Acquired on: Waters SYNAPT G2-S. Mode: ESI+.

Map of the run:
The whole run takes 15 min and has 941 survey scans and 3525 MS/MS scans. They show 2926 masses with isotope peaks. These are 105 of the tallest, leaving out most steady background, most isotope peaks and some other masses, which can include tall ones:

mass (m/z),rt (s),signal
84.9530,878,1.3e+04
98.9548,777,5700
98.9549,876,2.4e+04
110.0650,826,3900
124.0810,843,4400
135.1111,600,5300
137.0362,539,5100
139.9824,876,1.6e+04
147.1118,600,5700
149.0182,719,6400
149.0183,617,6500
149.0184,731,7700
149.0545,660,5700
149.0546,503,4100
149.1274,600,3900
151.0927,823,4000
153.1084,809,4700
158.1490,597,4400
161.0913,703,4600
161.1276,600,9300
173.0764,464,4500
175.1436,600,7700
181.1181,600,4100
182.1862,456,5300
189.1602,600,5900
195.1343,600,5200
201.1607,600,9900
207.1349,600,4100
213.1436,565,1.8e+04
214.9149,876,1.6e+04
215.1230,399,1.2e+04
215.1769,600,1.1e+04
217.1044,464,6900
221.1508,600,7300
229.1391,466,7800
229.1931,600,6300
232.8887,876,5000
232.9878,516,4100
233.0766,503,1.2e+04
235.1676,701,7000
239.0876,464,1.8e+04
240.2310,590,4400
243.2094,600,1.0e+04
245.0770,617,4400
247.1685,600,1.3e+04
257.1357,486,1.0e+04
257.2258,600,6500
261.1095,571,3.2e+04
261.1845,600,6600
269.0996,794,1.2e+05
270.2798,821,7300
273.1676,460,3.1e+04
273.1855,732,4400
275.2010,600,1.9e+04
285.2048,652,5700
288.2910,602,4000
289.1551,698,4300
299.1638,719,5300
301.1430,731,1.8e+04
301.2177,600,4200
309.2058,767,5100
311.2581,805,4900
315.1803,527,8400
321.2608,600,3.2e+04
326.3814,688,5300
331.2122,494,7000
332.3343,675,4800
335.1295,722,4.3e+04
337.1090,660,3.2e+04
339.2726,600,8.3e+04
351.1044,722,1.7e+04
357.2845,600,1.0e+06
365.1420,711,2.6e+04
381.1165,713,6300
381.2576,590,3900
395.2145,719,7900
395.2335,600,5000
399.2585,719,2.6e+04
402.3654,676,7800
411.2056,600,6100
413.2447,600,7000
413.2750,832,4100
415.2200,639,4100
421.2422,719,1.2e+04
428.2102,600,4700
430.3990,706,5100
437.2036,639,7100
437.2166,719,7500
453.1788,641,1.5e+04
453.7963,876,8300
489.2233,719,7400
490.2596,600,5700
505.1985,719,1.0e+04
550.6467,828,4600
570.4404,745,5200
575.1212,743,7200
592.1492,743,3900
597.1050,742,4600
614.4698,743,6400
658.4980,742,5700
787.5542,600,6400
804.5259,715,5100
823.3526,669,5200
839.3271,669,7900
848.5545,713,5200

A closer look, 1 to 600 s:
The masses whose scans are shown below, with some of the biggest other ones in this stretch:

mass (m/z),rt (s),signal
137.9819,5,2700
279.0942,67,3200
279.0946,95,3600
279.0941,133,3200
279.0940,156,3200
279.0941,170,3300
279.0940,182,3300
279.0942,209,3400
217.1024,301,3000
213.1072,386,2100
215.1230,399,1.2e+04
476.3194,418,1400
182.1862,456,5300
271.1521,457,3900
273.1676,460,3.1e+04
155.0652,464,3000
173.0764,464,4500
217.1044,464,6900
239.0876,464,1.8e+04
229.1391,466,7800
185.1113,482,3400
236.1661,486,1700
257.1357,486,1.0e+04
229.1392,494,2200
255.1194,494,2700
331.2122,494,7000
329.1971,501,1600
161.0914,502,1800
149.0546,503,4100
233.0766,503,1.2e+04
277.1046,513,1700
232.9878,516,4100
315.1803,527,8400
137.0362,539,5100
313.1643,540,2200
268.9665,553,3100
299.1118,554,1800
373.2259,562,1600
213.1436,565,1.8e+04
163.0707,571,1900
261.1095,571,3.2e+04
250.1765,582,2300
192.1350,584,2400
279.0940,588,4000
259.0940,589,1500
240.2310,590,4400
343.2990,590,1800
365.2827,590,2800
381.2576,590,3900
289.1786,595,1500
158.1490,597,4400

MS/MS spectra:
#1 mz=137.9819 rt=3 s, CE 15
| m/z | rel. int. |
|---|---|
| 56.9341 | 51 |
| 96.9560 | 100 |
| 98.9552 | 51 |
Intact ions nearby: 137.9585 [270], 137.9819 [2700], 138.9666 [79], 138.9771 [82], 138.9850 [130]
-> Likely inorganic or metal-containing ion. Estimated probability 0.80.

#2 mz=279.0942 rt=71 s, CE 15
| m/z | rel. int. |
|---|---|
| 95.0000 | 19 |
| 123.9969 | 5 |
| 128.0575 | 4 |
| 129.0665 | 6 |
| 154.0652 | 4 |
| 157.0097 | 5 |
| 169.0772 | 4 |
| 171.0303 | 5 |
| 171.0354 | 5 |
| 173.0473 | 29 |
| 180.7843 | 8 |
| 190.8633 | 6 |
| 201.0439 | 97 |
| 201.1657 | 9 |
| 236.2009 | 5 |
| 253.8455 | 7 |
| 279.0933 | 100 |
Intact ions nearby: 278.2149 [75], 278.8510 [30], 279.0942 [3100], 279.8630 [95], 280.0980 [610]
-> Triphenylphosphine oxide, O=P(c1ccccc1)(c1ccccc1)c1ccccc1; C18H15OP, [M+H]+. No standard was run. Estimated probability 1.00. Likely class: Benzene and substituted derivatives.
Structure candidates for C18H15OP [M+H]+, most likely first:
  Triphenylphosphine oxide, O=P(c1ccccc1)(c1ccccc1)c1ccccc1: 1.00
  something else: 0.00
Peak assignments:
  201.0439 C12H10OP+
  279.0933 C18H16OP+ precursor

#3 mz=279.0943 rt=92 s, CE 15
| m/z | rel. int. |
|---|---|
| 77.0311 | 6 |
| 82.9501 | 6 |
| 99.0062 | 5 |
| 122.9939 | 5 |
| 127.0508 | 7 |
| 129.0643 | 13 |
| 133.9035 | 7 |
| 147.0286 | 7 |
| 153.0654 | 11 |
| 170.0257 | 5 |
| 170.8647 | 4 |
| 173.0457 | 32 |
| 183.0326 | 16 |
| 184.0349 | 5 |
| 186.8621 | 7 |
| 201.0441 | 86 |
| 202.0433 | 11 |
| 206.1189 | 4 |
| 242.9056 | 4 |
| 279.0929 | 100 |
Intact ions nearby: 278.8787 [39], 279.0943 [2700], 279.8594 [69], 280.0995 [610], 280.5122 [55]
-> Ion C18H16OP+, likely [M+H]+ of C18H15OP; structure open. Estimated probability 0.95. Likely class: Benzene and substituted derivatives.
Peak assignments:
  201.0441 C12H10OP+
  279.0929 C18H16OP+ precursor

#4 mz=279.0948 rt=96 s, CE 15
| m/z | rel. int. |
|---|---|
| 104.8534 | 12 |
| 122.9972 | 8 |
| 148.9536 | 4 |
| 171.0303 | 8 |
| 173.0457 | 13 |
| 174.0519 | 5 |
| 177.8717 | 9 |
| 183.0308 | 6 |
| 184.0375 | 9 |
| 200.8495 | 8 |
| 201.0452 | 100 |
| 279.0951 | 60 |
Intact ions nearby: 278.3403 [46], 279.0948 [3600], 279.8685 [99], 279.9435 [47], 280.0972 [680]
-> Triphenylphosphine oxide, O=P(c1ccccc1)(c1ccccc1)c1ccccc1; C18H15OP, [M+H]+. No standard was run. Estimated probability 1.00. Likely class: Benzene and substituted derivatives.
Structure candidates for C18H15OP [M+H]+, most likely first:
  Triphenylphosphine oxide, O=P(c1ccccc1)(c1ccccc1)c1ccccc1: 1.00
  something else: 0.00
Peak assignments:
  122.9972 C6H4OP+
  201.0452 C12H10OP+
  279.0951 C18H16OP+ precursor

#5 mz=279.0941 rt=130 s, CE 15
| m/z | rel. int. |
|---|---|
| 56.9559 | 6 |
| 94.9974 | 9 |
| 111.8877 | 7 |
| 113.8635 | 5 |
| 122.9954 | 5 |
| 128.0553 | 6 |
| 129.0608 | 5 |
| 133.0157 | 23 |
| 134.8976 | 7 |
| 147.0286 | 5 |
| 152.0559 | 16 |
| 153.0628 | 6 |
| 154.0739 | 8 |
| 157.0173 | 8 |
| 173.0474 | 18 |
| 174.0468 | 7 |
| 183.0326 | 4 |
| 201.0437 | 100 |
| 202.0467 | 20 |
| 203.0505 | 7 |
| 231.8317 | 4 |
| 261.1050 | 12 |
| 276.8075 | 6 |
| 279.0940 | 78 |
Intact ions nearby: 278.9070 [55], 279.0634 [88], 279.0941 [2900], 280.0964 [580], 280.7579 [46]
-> Triphenylphosphine oxide, O=P(c1ccccc1)(c1ccccc1)c1ccccc1; C18H15OP, [M+H]+. No standard was run. Estimated probability 1.00. Likely class: Benzene and substituted derivatives.
Structure candidates for C18H15OP [M+H]+, most likely first:
  Triphenylphosphine oxide, O=P(c1ccccc1)(c1ccccc1)c1ccccc1: 1.00
  something else: 0.00
Peak assignments:
  201.0437 C12H10OP+
  279.0940 C18H16OP+ precursor

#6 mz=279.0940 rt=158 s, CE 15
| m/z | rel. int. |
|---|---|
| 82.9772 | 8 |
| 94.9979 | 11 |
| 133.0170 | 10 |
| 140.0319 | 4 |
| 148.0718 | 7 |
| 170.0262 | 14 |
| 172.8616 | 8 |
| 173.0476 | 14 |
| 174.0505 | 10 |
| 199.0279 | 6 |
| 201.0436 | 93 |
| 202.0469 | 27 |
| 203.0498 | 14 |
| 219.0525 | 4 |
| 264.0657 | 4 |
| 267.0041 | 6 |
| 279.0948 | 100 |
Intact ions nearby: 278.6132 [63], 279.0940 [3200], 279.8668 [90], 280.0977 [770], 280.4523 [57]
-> Triphenylphosphine oxide, O=P(c1ccccc1)(c1ccccc1)c1ccccc1; C18H15OP, [M+H]+. No standard was run. Estimated probability 1.00. Likely class: Benzene and substituted derivatives.
Structure candidates for C18H15OP [M+H]+, most likely first:
  Triphenylphosphine oxide, O=P(c1ccccc1)(c1ccccc1)c1ccccc1: 1.00
  something else: 0.00
Peak assignments:
  199.0279 C12H8OP+
  201.0436 C12H10OP+
  279.0948 C18H16OP+ precursor

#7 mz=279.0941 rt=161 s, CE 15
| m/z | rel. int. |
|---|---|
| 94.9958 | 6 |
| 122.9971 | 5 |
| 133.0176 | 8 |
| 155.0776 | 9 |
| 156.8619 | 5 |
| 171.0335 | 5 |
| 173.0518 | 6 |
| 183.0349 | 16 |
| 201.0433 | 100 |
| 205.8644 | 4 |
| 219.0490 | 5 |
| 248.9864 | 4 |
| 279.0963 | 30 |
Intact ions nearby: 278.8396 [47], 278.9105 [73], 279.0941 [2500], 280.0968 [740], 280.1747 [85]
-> Triphenylphosphine oxide, O=P(c1ccccc1)(c1ccccc1)c1ccccc1; C18H15OP, [M+H]+. No standard was run. Estimated probability 1.00. Likely class: Benzene and substituted derivatives.
Structure candidates for C18H15OP [M+H]+, most likely first:
  Triphenylphosphine oxide, O=P(c1ccccc1)(c1ccccc1)c1ccccc1: 1.00
  something else: 0.00
Peak assignments:
  122.9971 C6H4OP+
  201.0433 C12H10OP+

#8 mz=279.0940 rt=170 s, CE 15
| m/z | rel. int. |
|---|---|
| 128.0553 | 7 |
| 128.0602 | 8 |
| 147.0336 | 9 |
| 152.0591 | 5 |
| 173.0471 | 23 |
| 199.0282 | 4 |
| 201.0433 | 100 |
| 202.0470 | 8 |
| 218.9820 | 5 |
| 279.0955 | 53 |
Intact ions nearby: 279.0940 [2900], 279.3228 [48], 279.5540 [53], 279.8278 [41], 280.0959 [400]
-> Triphenylphosphine oxide, O=P(c1ccccc1)(c1ccccc1)c1ccccc1; C18H15OP, [M+H]+. No standard was run. Estimated probability 1.00. Likely class: Benzene and substituted derivatives.
Structure candidates for C18H15OP [M+H]+, most likely first:
  Triphenylphosphine oxide, O=P(c1ccccc1)(c1ccccc1)c1ccccc1: 1.00
  something else: 0.00
Peak assignments:
  199.0282 C12H8OP+
  201.0433 C12H10OP+

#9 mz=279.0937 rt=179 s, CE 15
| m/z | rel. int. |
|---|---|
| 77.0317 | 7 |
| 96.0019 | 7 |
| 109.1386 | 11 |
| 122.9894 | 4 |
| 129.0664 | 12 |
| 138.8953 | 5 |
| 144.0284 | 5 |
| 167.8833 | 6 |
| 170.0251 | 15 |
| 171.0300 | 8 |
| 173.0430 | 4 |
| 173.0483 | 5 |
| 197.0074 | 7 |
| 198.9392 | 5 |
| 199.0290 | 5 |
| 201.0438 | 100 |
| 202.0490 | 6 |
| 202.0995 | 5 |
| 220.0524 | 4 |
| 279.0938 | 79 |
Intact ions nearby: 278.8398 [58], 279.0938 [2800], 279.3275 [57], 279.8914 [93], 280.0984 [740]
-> Triphenylphosphine oxide, O=P(c1ccccc1)(c1ccccc1)c1ccccc1; C18H15OP, [M+H]+. No standard was run. Estimated probability 1.00. Likely class: Benzene and substituted derivatives.
Structure candidates for C18H15OP [M+H]+, most likely first:
  Triphenylphosphine oxide, O=P(c1ccccc1)(c1ccccc1)c1ccccc1: 1.00
  something else: 0.00
Peak assignments:
  199.0290 C12H8OP+
  201.0438 C12H10OP+
  279.0938 C18H16OP+ precursor

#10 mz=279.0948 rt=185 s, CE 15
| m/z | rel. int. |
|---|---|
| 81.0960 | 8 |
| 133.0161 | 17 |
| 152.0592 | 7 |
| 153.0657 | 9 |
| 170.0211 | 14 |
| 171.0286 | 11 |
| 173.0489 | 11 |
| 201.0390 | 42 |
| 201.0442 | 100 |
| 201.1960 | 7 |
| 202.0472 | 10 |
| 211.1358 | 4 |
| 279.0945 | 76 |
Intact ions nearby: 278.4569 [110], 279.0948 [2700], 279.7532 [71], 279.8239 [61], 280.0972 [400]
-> Triphenylphosphine oxide, O=P(c1ccccc1)(c1ccccc1)c1ccccc1; C18H15OP, [M+H]+. No standard was run. Estimated probability 1.00. Likely class: Benzene and substituted derivatives.
Structure candidates for C18H15OP [M+H]+, most likely first:
  Triphenylphosphine oxide, O=P(c1ccccc1)(c1ccccc1)c1ccccc1: 1.00
  something else: 0.00
Peak assignments:
  201.0442 C12H10OP+
  279.0945 C18H16OP+ precursor

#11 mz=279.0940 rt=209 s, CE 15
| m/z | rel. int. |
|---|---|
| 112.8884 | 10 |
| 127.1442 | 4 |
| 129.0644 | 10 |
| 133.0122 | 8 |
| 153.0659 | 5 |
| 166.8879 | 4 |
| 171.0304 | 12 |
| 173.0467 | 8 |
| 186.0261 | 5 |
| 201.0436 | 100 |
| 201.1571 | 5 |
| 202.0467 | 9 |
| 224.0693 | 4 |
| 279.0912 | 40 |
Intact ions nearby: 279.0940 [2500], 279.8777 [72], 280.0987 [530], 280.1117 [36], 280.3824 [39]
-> Triphenylphosphine oxide, O=P(c1ccccc1)(c1ccccc1)c1ccccc1; C18H15OP, [M+H]+. No standard was run. Estimated probability 1.00. Likely class: Benzene and substituted derivatives.
Structure candidates for C18H15OP [M+H]+, most likely first:
  Triphenylphosphine oxide, O=P(c1ccccc1)(c1ccccc1)c1ccccc1: 1.00
  something else: 0.00
Peak assignments:
  201.0436 C12H10OP+
  279.0912 C18H16OP+ precursor

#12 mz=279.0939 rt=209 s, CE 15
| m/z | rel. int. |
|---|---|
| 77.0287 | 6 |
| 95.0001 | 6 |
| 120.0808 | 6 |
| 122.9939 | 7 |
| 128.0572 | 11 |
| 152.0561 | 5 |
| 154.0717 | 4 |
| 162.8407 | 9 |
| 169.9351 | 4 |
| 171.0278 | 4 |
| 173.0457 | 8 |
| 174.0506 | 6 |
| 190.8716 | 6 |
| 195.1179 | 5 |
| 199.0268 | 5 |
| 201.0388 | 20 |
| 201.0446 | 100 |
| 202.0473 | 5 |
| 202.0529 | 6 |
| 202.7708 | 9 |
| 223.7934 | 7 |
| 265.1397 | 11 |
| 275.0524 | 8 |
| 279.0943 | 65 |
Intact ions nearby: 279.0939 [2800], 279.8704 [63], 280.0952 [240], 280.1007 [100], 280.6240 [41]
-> Triphenylphosphine oxide, O=P(c1ccccc1)(c1ccccc1)c1ccccc1; C18H15OP, [M+H]+. No standard was run. Estimated probability 1.00. Likely class: Benzene and substituted derivatives.
Structure candidates for C18H15OP [M+H]+, most likely first:
  Triphenylphosphine oxide, O=P(c1ccccc1)(c1ccccc1)c1ccccc1: 1.00
  something else: 0.00
Peak assignments:
  201.0446 C12H10OP+
  279.0943 C18H16OP+ precursor

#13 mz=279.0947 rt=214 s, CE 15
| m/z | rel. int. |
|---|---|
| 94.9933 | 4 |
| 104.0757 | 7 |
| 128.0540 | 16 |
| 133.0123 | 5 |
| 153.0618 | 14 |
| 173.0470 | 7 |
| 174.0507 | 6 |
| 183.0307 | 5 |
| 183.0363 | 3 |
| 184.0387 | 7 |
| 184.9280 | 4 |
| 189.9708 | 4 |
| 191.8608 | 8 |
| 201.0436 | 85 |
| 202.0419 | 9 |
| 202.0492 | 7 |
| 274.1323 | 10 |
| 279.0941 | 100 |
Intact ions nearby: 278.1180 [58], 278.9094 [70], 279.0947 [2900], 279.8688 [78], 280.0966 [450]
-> Triphenylphosphine oxide, O=P(c1ccccc1)(c1ccccc1)c1ccccc1; C18H15OP, [M+H]+. No standard was run. Estimated probability 1.00. Likely class: Benzene and substituted derivatives.
Structure candidates for C18H15OP [M+H]+, most likely first:
  Triphenylphosphine oxide, O=P(c1ccccc1)(c1ccccc1)c1ccccc1: 1.00
  something else: 0.00
Peak assignments:
  201.0436 C12H10OP+
  279.0941 C18H16OP+ precursor

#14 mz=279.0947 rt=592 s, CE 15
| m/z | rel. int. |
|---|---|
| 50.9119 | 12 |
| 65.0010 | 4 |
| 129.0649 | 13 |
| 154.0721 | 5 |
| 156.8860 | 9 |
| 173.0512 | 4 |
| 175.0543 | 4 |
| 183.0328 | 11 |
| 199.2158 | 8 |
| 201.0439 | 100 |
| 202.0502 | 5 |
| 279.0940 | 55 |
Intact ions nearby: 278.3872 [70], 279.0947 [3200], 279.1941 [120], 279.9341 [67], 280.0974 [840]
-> Tentatively Triphenylphosphine oxide, O=P(c1ccccc1)(c1ccccc1)c1ccccc1 (C18H15OP, [M+H]+). Estimated probability 0.62. Likely class: Benzene and substituted derivatives.
Structure candidates for C18H15OP [M+H]+, most likely first:
  Triphenylphosphine oxide, O=P(c1ccccc1)(c1ccccc1)c1ccccc1: 0.62
  something else: 0.38
Peak assignments:
  201.0439 C12H10OP+
  279.0940 C18H16OP+ precursor

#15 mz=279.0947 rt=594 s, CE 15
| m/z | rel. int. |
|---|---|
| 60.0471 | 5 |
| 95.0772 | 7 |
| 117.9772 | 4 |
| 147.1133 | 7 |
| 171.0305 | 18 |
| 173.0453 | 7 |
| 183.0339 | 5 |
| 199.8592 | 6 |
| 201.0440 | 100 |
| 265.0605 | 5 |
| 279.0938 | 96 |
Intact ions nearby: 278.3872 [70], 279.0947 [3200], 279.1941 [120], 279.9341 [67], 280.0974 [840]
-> Tentatively Triphenylphosphine oxide, O=P(c1ccccc1)(c1ccccc1)c1ccccc1 (C18H15OP, [M+H]+). Estimated probability 0.58. Likely class: Benzene and substituted derivatives. This scan alone may not settle the call.
Structure candidates for C18H15OP [M+H]+, most likely first:
  Triphenylphosphine oxide, O=P(c1ccccc1)(c1ccccc1)c1ccccc1: 0.58
  something else: 0.42
Peak assignments:
  201.0440 C12H10OP+
  279.0938 C18H16OP+ precursor

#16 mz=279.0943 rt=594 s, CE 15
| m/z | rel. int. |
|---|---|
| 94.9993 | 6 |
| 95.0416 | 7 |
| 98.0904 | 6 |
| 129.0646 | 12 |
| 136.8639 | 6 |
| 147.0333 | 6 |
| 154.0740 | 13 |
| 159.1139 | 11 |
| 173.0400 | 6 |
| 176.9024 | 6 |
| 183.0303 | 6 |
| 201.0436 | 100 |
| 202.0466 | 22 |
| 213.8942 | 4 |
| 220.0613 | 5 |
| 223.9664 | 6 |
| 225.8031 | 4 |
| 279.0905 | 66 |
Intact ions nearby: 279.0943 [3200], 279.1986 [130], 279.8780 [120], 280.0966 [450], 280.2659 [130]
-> Tentatively Triphenylphosphine oxide, O=P(c1ccccc1)(c1ccccc1)c1ccccc1 (C18H15OP, [M+H]+). Estimated probability 0.62. Likely class: Benzene and substituted derivatives.
Structure candidates for C18H15OP [M+H]+, most likely first:
  Triphenylphosphine oxide, O=P(c1ccccc1)(c1ccccc1)c1ccccc1: 0.62
  something else: 0.38
Peak assignments:
  201.0436 C12H10OP+
  279.0905 C18H16OP+ precursor

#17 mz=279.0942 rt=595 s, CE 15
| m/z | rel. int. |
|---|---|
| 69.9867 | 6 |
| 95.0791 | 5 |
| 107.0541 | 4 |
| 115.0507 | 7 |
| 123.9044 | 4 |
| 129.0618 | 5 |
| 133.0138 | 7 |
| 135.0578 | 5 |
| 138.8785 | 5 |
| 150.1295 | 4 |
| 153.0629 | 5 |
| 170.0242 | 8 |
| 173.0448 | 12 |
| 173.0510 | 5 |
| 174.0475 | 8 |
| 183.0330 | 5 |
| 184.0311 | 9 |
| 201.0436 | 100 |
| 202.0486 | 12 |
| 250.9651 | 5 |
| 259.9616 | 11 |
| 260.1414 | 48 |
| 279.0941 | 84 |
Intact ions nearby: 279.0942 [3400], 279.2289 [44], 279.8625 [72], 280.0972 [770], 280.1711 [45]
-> Tentatively Triphenylphosphine oxide, O=P(c1ccccc1)(c1ccccc1)c1ccccc1 (C18H15OP, [M+H]+). Estimated probability 0.62. Likely class: Benzene and substituted derivatives.
Structure candidates for C18H15OP [M+H]+, most likely first:
  Triphenylphosphine oxide, O=P(c1ccccc1)(c1ccccc1)c1ccccc1: 0.62
  something else: 0.38
Peak assignments:
  201.0436 C12H10OP+
  279.0941 C18H16OP+ precursor

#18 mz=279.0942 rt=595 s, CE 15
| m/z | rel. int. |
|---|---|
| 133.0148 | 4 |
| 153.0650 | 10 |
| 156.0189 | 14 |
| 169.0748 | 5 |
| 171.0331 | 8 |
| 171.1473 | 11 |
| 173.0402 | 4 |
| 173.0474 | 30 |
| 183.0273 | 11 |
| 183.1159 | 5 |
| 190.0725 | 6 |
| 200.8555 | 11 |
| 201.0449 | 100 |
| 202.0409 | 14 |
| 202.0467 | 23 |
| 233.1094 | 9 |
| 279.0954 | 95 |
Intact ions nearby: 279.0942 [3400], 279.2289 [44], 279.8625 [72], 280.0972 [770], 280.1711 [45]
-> [M+H]+ of C18H15OP, probably Triphenylphosphine oxide, O=P(c1ccccc1)(c1ccccc1)c1ccccc1.

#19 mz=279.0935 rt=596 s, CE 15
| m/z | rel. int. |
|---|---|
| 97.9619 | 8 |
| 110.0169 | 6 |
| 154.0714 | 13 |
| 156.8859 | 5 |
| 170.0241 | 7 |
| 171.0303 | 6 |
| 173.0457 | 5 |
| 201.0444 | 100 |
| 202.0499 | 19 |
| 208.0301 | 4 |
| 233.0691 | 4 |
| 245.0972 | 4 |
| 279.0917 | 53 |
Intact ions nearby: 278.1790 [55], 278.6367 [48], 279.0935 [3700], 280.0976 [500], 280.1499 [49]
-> Tentatively Triphenylphosphine oxide, O=P(c1ccccc1)(c1ccccc1)c1ccccc1 (C18H15OP, [M+H]+). Estimated probability 0.65. Likely class: Benzene and substituted derivatives. This scan alone may not settle the call.
Structure candidates for C18H15OP [M+H]+, most likely first:
  Triphenylphosphine oxide, O=P(c1ccccc1)(c1ccccc1)c1ccccc1: 0.65
  something else: 0.35
Peak assignments:
  201.0444 C12H10OP+
  279.0917 C18H16OP+ precursor

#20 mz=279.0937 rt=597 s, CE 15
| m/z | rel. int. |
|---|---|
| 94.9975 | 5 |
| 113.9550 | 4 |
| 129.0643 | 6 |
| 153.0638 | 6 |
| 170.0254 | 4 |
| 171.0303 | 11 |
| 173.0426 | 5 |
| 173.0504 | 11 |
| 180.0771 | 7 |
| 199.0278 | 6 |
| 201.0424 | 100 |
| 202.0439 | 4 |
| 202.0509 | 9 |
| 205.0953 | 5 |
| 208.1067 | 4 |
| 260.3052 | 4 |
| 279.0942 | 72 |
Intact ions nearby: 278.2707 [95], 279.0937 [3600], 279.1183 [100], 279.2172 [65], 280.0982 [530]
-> Ion formula C18H16OP+; adduct and structure open. Much of the strong signal is not assigned to this ion.

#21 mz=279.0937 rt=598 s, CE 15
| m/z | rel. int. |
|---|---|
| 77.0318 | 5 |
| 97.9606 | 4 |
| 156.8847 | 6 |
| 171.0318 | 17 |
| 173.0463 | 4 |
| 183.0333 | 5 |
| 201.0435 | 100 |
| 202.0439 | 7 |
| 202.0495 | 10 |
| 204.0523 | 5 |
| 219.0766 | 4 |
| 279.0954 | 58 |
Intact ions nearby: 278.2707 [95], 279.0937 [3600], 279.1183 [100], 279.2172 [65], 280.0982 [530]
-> Tentatively Triphenylphosphine oxide, O=P(c1ccccc1)(c1ccccc1)c1ccccc1 (C18H15OP, [M+H]+). Estimated probability 0.70. Likely class: Benzene and substituted derivatives. This scan alone may not settle the call.
Structure candidates for C18H15OP [M+H]+, most likely first:
  Triphenylphosphine oxide, O=P(c1ccccc1)(c1ccccc1)c1ccccc1: 0.70
  something else: 0.30
Peak assignments:
  201.0435 C12H10OP+
  279.0954 C18H16OP+ precursor

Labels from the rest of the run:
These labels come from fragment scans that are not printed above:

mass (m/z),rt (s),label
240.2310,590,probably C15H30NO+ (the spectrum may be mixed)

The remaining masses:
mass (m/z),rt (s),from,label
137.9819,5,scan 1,probably an inorganic or metal-containing ion
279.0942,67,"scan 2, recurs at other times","Triphenylphosphine oxide, C18H15OP [M+H]+, usually a lab contaminant (perhaps background, or a peak's tail)"
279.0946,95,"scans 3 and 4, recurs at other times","Triphenylphosphine oxide, C18H15OP [M+H]+, usually a lab contaminant (perhaps background, or a peak's tail)"
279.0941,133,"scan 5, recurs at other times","Triphenylphosphine oxide, C18H15OP [M+H]+, usually a lab contaminant (perhaps background, or a peak's tail)"
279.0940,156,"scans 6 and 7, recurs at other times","Triphenylphosphine oxide, C18H15OP [M+H]+, usually a lab contaminant (perhaps background, or a peak's tail)"
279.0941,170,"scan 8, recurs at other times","Triphenylphosphine oxide, C18H15OP [M+H]+, usually a lab contaminant (perhaps background, or a peak's tail)"
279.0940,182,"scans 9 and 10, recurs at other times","Triphenylphosphine oxide, C18H15OP [M+H]+, usually a lab contaminant (perhaps background, or a peak's tail)"
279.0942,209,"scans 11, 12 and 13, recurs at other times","Triphenylphosphine oxide, C18H15OP [M+H]+, usually a lab contaminant (perhaps background, or a peak's tail)"
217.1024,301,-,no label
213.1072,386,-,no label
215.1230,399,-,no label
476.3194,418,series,"likely a PEG-type polymer or detergent, one of a series 44.026 Da apart in neutral mass"
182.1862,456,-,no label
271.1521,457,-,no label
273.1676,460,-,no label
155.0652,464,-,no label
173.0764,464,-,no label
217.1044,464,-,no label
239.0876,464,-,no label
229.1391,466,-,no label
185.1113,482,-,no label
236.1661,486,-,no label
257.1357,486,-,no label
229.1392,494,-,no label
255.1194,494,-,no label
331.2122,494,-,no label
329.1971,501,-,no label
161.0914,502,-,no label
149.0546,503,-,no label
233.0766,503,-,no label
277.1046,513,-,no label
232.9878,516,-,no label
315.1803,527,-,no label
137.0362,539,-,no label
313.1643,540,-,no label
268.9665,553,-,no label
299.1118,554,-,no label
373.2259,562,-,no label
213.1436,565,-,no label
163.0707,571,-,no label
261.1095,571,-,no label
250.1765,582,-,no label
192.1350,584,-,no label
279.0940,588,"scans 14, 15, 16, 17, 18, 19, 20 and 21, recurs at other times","likely Triphenylphosphine oxide, C18H15OP [M+H]+, usually a lab contaminant (perhaps background, or a peak's tail)"
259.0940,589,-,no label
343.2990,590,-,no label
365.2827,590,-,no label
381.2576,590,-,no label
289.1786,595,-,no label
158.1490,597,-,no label